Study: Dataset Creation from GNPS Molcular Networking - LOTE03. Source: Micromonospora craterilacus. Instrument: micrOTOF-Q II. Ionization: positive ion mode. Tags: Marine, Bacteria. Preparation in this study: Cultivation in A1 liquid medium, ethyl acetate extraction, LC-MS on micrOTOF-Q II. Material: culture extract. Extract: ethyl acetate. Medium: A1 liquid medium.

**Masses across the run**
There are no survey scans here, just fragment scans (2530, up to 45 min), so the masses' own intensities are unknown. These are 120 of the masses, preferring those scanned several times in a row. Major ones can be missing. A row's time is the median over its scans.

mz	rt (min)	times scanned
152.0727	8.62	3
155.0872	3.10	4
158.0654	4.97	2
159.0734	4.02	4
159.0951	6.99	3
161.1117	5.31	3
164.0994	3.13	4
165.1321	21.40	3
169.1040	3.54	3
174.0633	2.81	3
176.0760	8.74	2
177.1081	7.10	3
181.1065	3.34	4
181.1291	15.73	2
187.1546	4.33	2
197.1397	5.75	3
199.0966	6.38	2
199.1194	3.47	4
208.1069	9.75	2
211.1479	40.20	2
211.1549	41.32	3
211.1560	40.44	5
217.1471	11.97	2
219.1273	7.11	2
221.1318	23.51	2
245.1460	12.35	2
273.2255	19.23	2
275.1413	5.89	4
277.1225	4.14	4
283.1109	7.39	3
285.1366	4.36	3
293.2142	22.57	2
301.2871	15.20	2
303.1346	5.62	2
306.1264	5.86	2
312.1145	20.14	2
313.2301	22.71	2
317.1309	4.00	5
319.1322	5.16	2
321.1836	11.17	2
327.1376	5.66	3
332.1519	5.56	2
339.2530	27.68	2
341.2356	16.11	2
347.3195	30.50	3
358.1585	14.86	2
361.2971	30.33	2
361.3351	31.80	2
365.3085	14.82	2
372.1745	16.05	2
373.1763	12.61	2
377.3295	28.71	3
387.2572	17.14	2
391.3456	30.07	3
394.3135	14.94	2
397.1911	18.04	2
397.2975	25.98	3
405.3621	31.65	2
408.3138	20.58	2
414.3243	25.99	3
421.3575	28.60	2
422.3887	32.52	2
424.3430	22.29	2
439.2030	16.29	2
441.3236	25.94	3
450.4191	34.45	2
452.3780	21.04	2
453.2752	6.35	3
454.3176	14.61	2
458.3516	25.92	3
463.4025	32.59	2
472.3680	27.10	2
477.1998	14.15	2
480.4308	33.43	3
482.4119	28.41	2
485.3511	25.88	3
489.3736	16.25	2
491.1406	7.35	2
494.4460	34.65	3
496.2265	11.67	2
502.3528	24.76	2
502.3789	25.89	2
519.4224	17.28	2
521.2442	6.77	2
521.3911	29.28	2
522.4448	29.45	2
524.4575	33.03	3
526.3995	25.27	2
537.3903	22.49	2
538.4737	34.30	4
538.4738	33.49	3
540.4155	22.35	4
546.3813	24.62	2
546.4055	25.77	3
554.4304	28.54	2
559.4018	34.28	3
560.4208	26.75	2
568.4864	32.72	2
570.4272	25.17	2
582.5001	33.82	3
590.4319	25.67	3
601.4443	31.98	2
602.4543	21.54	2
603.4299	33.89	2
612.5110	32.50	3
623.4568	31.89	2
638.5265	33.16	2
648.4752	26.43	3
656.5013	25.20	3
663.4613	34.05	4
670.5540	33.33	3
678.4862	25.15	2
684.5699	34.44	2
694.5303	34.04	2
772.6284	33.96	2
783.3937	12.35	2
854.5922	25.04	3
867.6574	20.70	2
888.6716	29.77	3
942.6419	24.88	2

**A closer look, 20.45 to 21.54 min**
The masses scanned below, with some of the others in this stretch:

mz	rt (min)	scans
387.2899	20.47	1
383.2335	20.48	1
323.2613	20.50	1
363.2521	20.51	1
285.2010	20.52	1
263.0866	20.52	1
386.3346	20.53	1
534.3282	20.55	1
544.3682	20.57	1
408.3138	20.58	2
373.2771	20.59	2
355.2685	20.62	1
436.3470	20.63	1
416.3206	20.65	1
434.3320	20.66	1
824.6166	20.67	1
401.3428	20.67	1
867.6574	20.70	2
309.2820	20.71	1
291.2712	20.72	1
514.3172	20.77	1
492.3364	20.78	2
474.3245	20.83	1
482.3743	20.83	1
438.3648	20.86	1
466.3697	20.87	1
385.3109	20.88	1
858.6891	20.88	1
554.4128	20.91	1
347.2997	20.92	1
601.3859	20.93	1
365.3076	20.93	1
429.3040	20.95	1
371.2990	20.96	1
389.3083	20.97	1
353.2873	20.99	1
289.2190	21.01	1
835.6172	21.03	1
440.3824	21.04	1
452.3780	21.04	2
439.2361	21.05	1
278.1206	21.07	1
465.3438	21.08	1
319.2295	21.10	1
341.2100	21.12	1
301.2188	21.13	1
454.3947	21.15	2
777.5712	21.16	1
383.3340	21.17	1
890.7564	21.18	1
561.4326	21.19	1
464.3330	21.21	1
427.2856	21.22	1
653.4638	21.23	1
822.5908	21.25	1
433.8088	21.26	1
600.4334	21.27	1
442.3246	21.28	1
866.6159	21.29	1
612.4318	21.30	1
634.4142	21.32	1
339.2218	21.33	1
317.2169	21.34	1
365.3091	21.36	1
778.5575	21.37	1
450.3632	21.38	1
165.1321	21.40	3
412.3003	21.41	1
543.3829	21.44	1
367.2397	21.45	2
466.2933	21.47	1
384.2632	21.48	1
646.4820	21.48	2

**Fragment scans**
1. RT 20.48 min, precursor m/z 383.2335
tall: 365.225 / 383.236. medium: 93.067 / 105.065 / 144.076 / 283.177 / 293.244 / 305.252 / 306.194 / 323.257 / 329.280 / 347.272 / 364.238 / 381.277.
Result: Neutral losses: H2O to 365.225. No formula scored well. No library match.

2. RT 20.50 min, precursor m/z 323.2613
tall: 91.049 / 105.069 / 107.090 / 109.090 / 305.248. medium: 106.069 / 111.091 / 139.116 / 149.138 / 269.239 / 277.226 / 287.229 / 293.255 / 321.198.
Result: Neutral losses: H2O to 305.248. No formula scored well. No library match.

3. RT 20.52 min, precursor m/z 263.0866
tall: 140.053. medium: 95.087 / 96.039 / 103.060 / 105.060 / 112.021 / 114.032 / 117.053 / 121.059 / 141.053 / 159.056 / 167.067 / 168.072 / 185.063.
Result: Low-mass fragments fit 117.053 C5H9O3+, 95.087 C7H11+. No formula scored well. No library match.

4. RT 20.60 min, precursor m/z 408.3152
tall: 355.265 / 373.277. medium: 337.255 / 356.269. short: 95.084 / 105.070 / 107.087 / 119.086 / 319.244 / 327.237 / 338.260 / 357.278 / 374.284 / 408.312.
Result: Ion C24H42NO4+, likely [M+NH4]+ of C24H38O4; structure open. (p = 0.99).
Annotated peaks: 408.312 = precursor | 373.277 = C24H37O3+ (loss of H2O + NH3) | 355.265 = C24H35O2+ (loss of 2 H2O + NH3) | 337.255 = C24H33O+ | 107.087 = C8H11+ | 105.070 = C8H9+

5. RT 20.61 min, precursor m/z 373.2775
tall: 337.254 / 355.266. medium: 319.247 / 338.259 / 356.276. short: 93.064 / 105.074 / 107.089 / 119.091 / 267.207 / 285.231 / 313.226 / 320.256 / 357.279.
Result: Appears at about the same time as scan 4, and the two masses fit one molecule, C24H38O4, as [M+NH4]+ there and [M+H-H2O]+ here. That would make the ion C24H37O3+.
Ranked candidates: 7% cholic acid, CC(CCC(=O)O)C1CCC2C3C(O)CC4CC(O)CCC4(C)C3CC(O)C12C as [M+H-2H2O]+ | 3% 3a,7k-chenodeoxy-cholic-acid, CC(CCC(=O)O)C1CCC2C3C(=O)CC4CC(O)CCC4(C)C3CCC12C as [M+H-H2O]+ | 90% not listed
Annotated peaks: 355.266 = C24H35O2+ (loss of H2O) | 337.254 = C24H33O+ (loss of 2 H2O)

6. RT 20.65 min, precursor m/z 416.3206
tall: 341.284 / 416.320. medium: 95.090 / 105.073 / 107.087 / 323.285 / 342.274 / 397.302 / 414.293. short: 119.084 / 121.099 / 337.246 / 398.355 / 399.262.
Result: Ion formula C26H42NO3+; adduct and structure open. This scan alone may not settle the call. (p = 0.91).
Ranked candidates for C26H43NO4 [M+H-H2O]+: 27% Glycolithocholic acid, CC(CCC(=O)NCC(=O)O)C1CCC2C3CCC4CC(O)CCC4(C)C3CCC12C | 73% not listed
Annotated peaks: 416.320 = precursor | 341.284 = C24H37O+ (loss of C2H5NO2) | 107.087 = C8H11+

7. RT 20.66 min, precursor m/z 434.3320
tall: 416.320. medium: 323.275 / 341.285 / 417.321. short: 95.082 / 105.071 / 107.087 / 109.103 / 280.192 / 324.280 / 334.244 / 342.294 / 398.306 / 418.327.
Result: [M+H]+ of C26H43NO4: Glycolithocholic acid, CC(CCC(=O)NCC(=O)O)C1CCC2C3CCC4CC(O)CCC4(C)C3CCC12C, or an isomer much like it. (p = 0.94).
Ranked candidates for C26H43NO4 [M+H]+: 44% Glycolithocholic acid, CC(CCC(=O)NCC(=O)O)C1CCC2C3CCC4CC(O)CCC4(C)C3CCC12C | 56% not listed
Annotated peaks: 416.320 = C26H42NO3+ (loss of H2O) | 341.285 = C24H37O+ (loss of C2H7NO3) | 323.275 = C24H35+ | 107.087 = C8H11+ | 105.071 = C8H9+

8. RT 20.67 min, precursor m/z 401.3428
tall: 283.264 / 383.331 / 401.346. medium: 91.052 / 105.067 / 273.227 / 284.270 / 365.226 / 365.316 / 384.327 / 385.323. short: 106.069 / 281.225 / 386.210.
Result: Ion C27H45O2+, likely [M+H]+ of C27H44O2; structure open. (p = 0.77).
Ranked candidates for C27H44O2 [M+H]+: 33% alfacalcidol, C=C1C(=CC=C2CCCC3(C)C2CCC3C(C)CCCC(C)C)CC(O)CC1O | 7% cholesta-5,7-dien-3beta,24S-diol, CC(C)C(O)CCC(C)C1CCC2C3=CC=C4CC(O)CCC4(C)C3CCC21C | 6% 27alpha-Hydroxy-8-dehydrocholesterol, CC(CO)CCCC(C)C1CCC2C3=C(CCC21C)C1(C)CCC(O)CC1=CC3 | 5% Cholesta-5,7-diene-1,3-diol, CC(C)CCCC(C)C1CCC2C3=CC=C4CC(O)CC(O)C4(C)C3CCC21C | 49% not listed
Annotated peaks: 401.346 = precursor | 383.331 = C27H43O+ (loss of H2O) | 283.264 = C18H35O2+

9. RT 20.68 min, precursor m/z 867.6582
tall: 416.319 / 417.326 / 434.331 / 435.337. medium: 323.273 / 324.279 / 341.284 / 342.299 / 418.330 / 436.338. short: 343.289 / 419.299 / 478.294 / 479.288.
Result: Elutes with scan 7, and together they fit one molecule, C26H43NO4, as [M+H]+ there and [2M+H]+ here. The ion is then C52H87N2O8+.
Annotated peaks: 479.288 = C29H39N2O4+ | 478.294 = C30H40NO4+ | 342.299 = C20H40NO3+

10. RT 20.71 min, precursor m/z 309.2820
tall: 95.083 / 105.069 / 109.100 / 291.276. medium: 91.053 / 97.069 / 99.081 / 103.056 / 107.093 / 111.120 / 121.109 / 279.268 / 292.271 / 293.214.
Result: Best ion formula, uncertain: C20H37O2+.

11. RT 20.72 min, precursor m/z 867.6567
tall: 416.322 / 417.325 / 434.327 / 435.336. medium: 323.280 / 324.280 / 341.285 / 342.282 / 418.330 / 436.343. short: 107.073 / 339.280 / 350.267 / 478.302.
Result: Elutes with scan 7, and the two masses fit one molecule, C26H43NO4, as [M+H]+ there and [2M+H]+ here. So this ion is probably C52H87N2O8+.
Annotated peaks: 436.343 = C26H46NO4+ | 434.327 = C26H44NO4+ | 350.267 = C21H36NO3+ | 342.282 = C23H36NO+ | 341.285 = C24H37O+ | 339.280 = C23H35N2+

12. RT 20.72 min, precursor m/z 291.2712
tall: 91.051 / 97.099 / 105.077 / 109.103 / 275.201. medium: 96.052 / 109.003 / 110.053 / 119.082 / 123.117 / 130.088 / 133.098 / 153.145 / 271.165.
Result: Best ion formula, uncertain: C20H35O+. Another ion of the same compound would help confirm this.

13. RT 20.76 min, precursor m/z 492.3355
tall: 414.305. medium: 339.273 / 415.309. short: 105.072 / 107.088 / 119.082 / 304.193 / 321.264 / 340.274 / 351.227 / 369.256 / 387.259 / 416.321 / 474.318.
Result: Ion C28H46NO6+, likely [M+H]+ of C28H45NO6; structure open. (p = 0.97). Class: Steroids and steroid derivatives.
Ranked candidates for C28H45NO6 [M+H]+: 9% CC(=O)OC1CCC2(C)C(CCC3C2CC(O)C2(C)C(C(C)CCC(=O)NCC(=O)O)CCC32)C1 (in silico) | 3% CC(=O)OC1CCC2(C)C(C1)CC(O)C1C2CCC2(C)C(C(C)CCC(=O)NCC(=O)O)CCC12 (in silico) | 88% not listed
Annotated peaks: 416.321 = C26H42NO3+ (loss of C2H4O3) | 414.305 = C26H40NO3+ (loss of C2H6O3) | 321.264 = C17H37O5+

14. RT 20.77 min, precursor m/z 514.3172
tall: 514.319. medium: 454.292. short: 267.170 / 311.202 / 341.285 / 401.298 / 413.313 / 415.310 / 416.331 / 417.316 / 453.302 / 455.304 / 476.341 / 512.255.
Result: Comes out with scan 13, and together they fit one molecule, C28H45NO6, as [M+H]+ there and [M+Na]+ here. So this ion is probably C28H45NNaO6+.
Annotated peaks: 514.319 = precursor | 454.292 = C26H41NNaO4+ (loss of C2H4O2) | 453.302 = C27H42NaO4+ (loss of CH3NO2) | 311.202 = C21H27O2+ | 267.170 = C17H24NaO+

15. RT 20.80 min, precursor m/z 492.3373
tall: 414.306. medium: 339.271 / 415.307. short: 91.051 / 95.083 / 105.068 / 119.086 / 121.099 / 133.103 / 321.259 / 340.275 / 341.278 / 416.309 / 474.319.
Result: Ion formula C28H46NO6+; adduct and structure open. Much of the strong signal is not assigned to this ion.

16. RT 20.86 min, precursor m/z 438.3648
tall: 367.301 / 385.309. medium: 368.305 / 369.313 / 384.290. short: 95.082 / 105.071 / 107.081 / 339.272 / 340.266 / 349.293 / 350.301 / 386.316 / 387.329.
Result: Ion C26H48NO4+, likely [M+NH4]+ of C26H44O4; structure open. (p = 0.89). Class: Steroids and steroid derivatives.
Ranked candidates for C26H44O4 [M+NH4]+: 18% CCC(=O)CCC(C)C1CCC2C3C(O)CC4CC(O)CCC4(C)C3CC(O)C12C | 3% CC(CCCC(C)(C)O)C1CCC2C(=CC=C3CC(O)C(O)C(O)C3)CCCC21C | 79% not listed
Annotated peaks: 385.309 = C26H41O2+ (loss of 2 H2O + NH3) | 367.301 = C26H39O+ | 349.293 = C26H37+ | 339.272 = C24H35O+ | 105.071 = C8H9+

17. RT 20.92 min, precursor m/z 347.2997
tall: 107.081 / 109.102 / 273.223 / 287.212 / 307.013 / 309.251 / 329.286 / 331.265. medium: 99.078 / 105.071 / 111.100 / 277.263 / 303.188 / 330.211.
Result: Neutral losses: H2O to 329.286. No formula scored well. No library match.

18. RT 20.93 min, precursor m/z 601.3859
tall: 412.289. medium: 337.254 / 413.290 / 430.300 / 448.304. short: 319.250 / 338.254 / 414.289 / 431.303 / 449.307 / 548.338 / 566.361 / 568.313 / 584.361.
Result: Ion C34H53N2O7+, likely [M+NH4]+ of C34H49NO7; structure open. (p = 0.95). Class: Steroids and steroid derivatives.
Ranked candidates for C34H49NO7 [M+NH4]+: 9% CC(CCC(=O)NCC(=O)O)C1CCC2C3C(O)CC4CC(OC(=O)Cc5ccccc5)CCC4(C)C3CC(O)C12C (in silico) | 5% CC(CCC(=O)NCC(=O)O)C1CCC2C3C(O)CC4CC(O)CCC4(C)C3CC(OC(=O)Cc3ccccc3)C12C (in silico) | 86% not listed
Annotated peaks: 584.361 = C34H50NO7+ (loss of NH3) | 548.338 = C34H46NO5+ (loss of 2 H2O + NH3) | 448.304 = C26H42NO5+ | 430.300 = C26H40NO4+ | 412.289 = C26H38NO3+ | 337.254 = C24H33O+ | 319.250 = C17H35O5+

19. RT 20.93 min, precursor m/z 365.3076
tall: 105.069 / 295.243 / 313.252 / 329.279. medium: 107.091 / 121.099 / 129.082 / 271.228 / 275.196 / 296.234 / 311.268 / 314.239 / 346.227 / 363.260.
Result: No formula scored well. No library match.

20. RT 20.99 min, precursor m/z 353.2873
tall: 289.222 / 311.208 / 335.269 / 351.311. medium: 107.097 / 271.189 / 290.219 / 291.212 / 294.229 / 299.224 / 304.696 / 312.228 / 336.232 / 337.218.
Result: No formula scored well. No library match.

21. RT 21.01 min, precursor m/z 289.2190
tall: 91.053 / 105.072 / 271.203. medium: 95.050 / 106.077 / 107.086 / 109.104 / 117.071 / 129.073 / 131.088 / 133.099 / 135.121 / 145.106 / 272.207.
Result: Ion formula C19H29O2+; adduct and structure open. (p = 0.97).
Ranked candidates for C19H28O2 [M+H]+: 22% boldenone-m, CC12C=CC(=O)CC1CCC1C2CCC2(C)C(O)CCC12 | 9% Normethandrone, CC1(O)CCC2C3CCC4=CC(=O)CCC4C3CCC21C | 6% CC12C=CC(O)CC1=CCC1C2CCC2(C)C(O)CCC12 | 63% not listed
Annotated peaks: 271.203 = C19H27O+ (loss of H2O) | 117.071 = C9H9+ | 107.086 = C8H11+ | 105.072 = C8H9+ | 95.050 = C6H7O+ | 91.053 = C7H7+

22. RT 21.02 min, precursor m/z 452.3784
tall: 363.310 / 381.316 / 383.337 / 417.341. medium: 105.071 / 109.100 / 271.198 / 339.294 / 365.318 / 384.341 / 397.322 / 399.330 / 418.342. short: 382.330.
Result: Best ion formula, uncertain: C27H50NO4+. This scan alone may not settle the call. (p = 0.75).
Annotated peaks: 417.341 = C27H45O3+ (loss of H2O + NH3) | 399.330 = C27H43O2+ (loss of 2 H2O + NH3) | 382.330 = C23H44NO3+ (loss of C4H6O) | 381.316 = C27H41O+ | 109.100 = C8H13+ | 105.071 = C8H9+

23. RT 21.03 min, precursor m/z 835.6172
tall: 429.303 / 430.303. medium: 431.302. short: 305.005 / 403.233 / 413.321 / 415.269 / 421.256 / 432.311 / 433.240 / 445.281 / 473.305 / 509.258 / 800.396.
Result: Best ion formula, uncertain: C50H84NaO8+. (p = 0.69)

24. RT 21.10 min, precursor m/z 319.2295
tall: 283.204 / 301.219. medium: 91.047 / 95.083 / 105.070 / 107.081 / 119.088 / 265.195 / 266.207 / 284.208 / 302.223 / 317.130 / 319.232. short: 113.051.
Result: Ion C20H31O3+, likely [M+H]+ of C20H30O3; structure open. (p = 0.79).
Annotated peaks: 301.219 = C20H29O2+ (loss of H2O) | 283.204 = C20H27O+ (loss of 2 H2O) | 265.195 = C20H25+ (loss of 3 H2O) | 105.070 = C8H9+

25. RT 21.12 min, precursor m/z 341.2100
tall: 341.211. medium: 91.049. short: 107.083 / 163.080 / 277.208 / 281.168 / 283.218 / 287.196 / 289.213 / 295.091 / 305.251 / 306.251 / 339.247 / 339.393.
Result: Comes out with scan 24, and the two masses fit one molecule, C20H30O3, as [M+H]+ there and [M+Na]+ here. So this ion is probably C20H30NaO3+.

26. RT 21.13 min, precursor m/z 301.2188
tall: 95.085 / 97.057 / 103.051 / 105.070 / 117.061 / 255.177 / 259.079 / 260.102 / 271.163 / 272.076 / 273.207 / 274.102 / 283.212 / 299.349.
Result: Best ion formula, uncertain: C20H29O2+. Another ion of the same compound would help confirm this. Much of the strong signal is not assigned to this ion.

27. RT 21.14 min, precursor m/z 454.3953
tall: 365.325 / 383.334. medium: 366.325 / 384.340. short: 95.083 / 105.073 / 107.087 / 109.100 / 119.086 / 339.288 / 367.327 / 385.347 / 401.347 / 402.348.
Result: Best ion formula, uncertain: C27H52NO4+. (p = 0.68).
Ranked candidates for C27H48O4 [M+NH4]+: 8% Cholestane-3,7,12,25-tetrol, CC(CCCC(C)(C)O)C1CCC2C3C(O)CC4CC(O)CCC4(C)C3CC(O)C12C | 5% 5beta-Cholestane-3alpha,7alpha,12alpha,23-tetrol, CC(C)CC(O)CC(C)C1CCC2C3C(O)CC4CC(O)CCC4(C)C3CC(O)C12C | 4% 5beta-cholestane-3alpha,7alpha,12alpha,24-tetrol, CC(C)C(O)CCC(C)C1CCC2C3C(O)CC4CC(O)CCC4(C)C3CC(O)C12C | 3% 5beta-cholestane-3alpha,7alpha,12alpha,26-tetrol, CC(CO)CCCC(C)C1CCC2C3C(O)CC4CC(O)CCC4(C)C3CC(O)C12C | 80% not listed
Annotated peaks: 383.334 = C27H43O+ | 365.325 = C27H41+ | 107.087 = C8H11+

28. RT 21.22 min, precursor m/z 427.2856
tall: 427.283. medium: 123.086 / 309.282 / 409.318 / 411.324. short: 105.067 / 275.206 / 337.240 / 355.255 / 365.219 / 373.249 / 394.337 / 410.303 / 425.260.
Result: Neutral losses: 3 H2O to 373.249. No formula scored well. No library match.

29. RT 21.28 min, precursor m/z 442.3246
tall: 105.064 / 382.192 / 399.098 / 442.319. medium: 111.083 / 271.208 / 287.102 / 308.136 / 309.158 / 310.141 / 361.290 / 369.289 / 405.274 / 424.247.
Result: Low-mass fragments fit 105.064 C3H9N2O2+. No formula scored well. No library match.

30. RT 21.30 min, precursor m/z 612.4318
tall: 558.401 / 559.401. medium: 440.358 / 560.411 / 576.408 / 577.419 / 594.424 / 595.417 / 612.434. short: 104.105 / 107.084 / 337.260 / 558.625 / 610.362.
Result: Neutral losses: H2O to 594.424, 2 H2O to 576.408, 3 H2O to 558.401. Ranked ion formulas (unconfirmed): C34H62NO6S+ 0.10. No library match.

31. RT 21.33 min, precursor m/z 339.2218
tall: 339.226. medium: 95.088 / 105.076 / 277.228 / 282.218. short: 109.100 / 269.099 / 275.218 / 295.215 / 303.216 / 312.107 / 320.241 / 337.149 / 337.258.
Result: No formula scored well. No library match.

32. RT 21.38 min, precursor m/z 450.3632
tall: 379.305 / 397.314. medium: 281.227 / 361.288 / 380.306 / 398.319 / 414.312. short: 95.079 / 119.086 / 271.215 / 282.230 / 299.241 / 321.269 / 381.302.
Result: Ranked ion formulas (unconfirmed): C27H48NO4+ 0.12. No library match.

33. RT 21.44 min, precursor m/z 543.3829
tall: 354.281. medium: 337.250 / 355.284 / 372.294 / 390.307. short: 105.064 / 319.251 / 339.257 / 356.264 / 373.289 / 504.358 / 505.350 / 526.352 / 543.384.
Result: Ranked ion formulas (unconfirmed): C32H51N2O5+ 0.16. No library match.

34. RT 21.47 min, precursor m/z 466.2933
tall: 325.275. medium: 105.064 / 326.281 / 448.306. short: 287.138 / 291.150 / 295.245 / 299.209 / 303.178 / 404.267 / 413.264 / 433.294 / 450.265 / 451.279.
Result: [M+H]+ of LPE 17:1, C22H44NO7P (rule-based lipid annotation). Double-bond position and branching are not determined.
Annotated peaks: 450.265 = C21H41NO7P+ (loss of CH4) | 413.264 = C19H42O7P+ (loss of C3H3N) | 325.275 = C20H37O3+

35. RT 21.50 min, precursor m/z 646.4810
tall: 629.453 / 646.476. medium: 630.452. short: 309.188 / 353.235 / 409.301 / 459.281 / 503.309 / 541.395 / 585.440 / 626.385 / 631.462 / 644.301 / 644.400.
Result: Neutral losses: NH3 to 629.453. Ranked ion formulas (unconfirmed): C37H64N3O6+ 0.46. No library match.

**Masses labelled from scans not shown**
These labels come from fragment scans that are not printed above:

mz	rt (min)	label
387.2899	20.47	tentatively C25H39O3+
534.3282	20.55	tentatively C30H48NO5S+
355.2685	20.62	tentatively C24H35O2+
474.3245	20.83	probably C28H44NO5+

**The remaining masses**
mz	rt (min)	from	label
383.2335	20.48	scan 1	not assigned
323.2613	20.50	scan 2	not assigned
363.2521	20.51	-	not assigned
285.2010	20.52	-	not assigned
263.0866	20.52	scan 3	not assigned
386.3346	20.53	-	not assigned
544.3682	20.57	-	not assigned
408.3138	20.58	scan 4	probably C24H38O4 [M+NH4]+
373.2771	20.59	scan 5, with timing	probably [M+H-H2O]+ of the molecule that gives 408.3138 (C24H38O4)
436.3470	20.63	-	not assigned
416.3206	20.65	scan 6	probably C26H42NO3+
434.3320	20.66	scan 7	Glycolithocholic acid or an isomer, C26H43NO4 [M+H]+
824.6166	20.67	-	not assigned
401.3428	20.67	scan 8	probably C27H44O2 [M+H]+
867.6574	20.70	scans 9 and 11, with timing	probably [2M+H]+ of the molecule that gives 434.3320 (Glycolithocholic acid or an isomer)
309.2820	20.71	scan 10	tentatively C20H37O2+
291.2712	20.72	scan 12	tentatively C20H35O+
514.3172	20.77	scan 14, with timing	probably [M+Na]+ of the molecule that gives 492.3364 (C28H45NO6)
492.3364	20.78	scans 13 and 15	probably C28H45NO6 [M+H]+
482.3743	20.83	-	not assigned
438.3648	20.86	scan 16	probably C26H44O4 [M+NH4]+
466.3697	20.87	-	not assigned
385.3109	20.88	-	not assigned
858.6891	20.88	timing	probably [2M+NH4]+ of the molecule that gives 438.3648 (C26H44O4)
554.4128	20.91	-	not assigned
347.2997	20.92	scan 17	not assigned
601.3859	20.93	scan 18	probably C34H49NO7 [M+NH4]+
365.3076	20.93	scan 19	not assigned
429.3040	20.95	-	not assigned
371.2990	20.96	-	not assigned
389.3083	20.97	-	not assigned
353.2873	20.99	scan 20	not assigned
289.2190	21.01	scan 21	C19H29O2+
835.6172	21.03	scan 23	tentatively C50H84NaO8+
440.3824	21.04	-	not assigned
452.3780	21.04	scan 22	tentatively C27H50NO4+
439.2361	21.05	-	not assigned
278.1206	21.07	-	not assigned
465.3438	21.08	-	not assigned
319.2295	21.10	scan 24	probably C20H30O3 [M+H]+
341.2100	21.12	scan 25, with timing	probably [M+Na]+ of the molecule that gives 319.2295 (C20H30O3)
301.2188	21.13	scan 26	tentatively C20H29O2+ (the spectrum may be mixed)
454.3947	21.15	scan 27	tentatively C27H52NO4+
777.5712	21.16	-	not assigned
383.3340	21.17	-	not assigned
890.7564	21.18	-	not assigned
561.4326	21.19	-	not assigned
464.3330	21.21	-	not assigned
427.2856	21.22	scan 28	not assigned
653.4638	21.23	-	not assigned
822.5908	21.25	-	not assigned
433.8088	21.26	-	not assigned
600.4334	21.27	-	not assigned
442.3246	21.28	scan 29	not assigned
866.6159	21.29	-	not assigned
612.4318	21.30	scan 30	not assigned
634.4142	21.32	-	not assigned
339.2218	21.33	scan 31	not assigned
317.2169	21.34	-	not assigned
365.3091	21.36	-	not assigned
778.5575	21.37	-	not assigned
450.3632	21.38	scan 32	not assigned
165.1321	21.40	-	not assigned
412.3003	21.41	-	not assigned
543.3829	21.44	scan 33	not assigned
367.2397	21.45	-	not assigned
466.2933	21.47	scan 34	LPE 17:1, C22H44NO7P [M+H]+
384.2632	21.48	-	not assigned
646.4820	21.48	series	likely a PEG-type polymer or detergent, in a series with steps of C2H4O

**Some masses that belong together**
- At 20.58 min, 2 masses probably come from one molecule, C24H38O4: 408.3138 [M+NH4]+ and 373.2771 [M+H-H2O]+.
- At 20.66 min, 2 masses probably come from one molecule, Glycolithocholic acid or an isomer (C26H43NO4): 434.3320 [M+H]+ and 867.6574 [2M+H]+.
- At 20.78 min, 2 masses probably come from one molecule, C28H45NO6: 492.3364 [M+H]+ and 514.3172 [M+Na]+.
- At 20.86 min, 2 masses probably come from one molecule, C26H44O4: 438.3648 [M+NH4]+ and 858.6891 [2M+NH4]+.
- At 21.10 min, 2 masses probably come from one molecule, C20H30O3: 319.2295 [M+H]+ and 341.2100 [M+Na]+.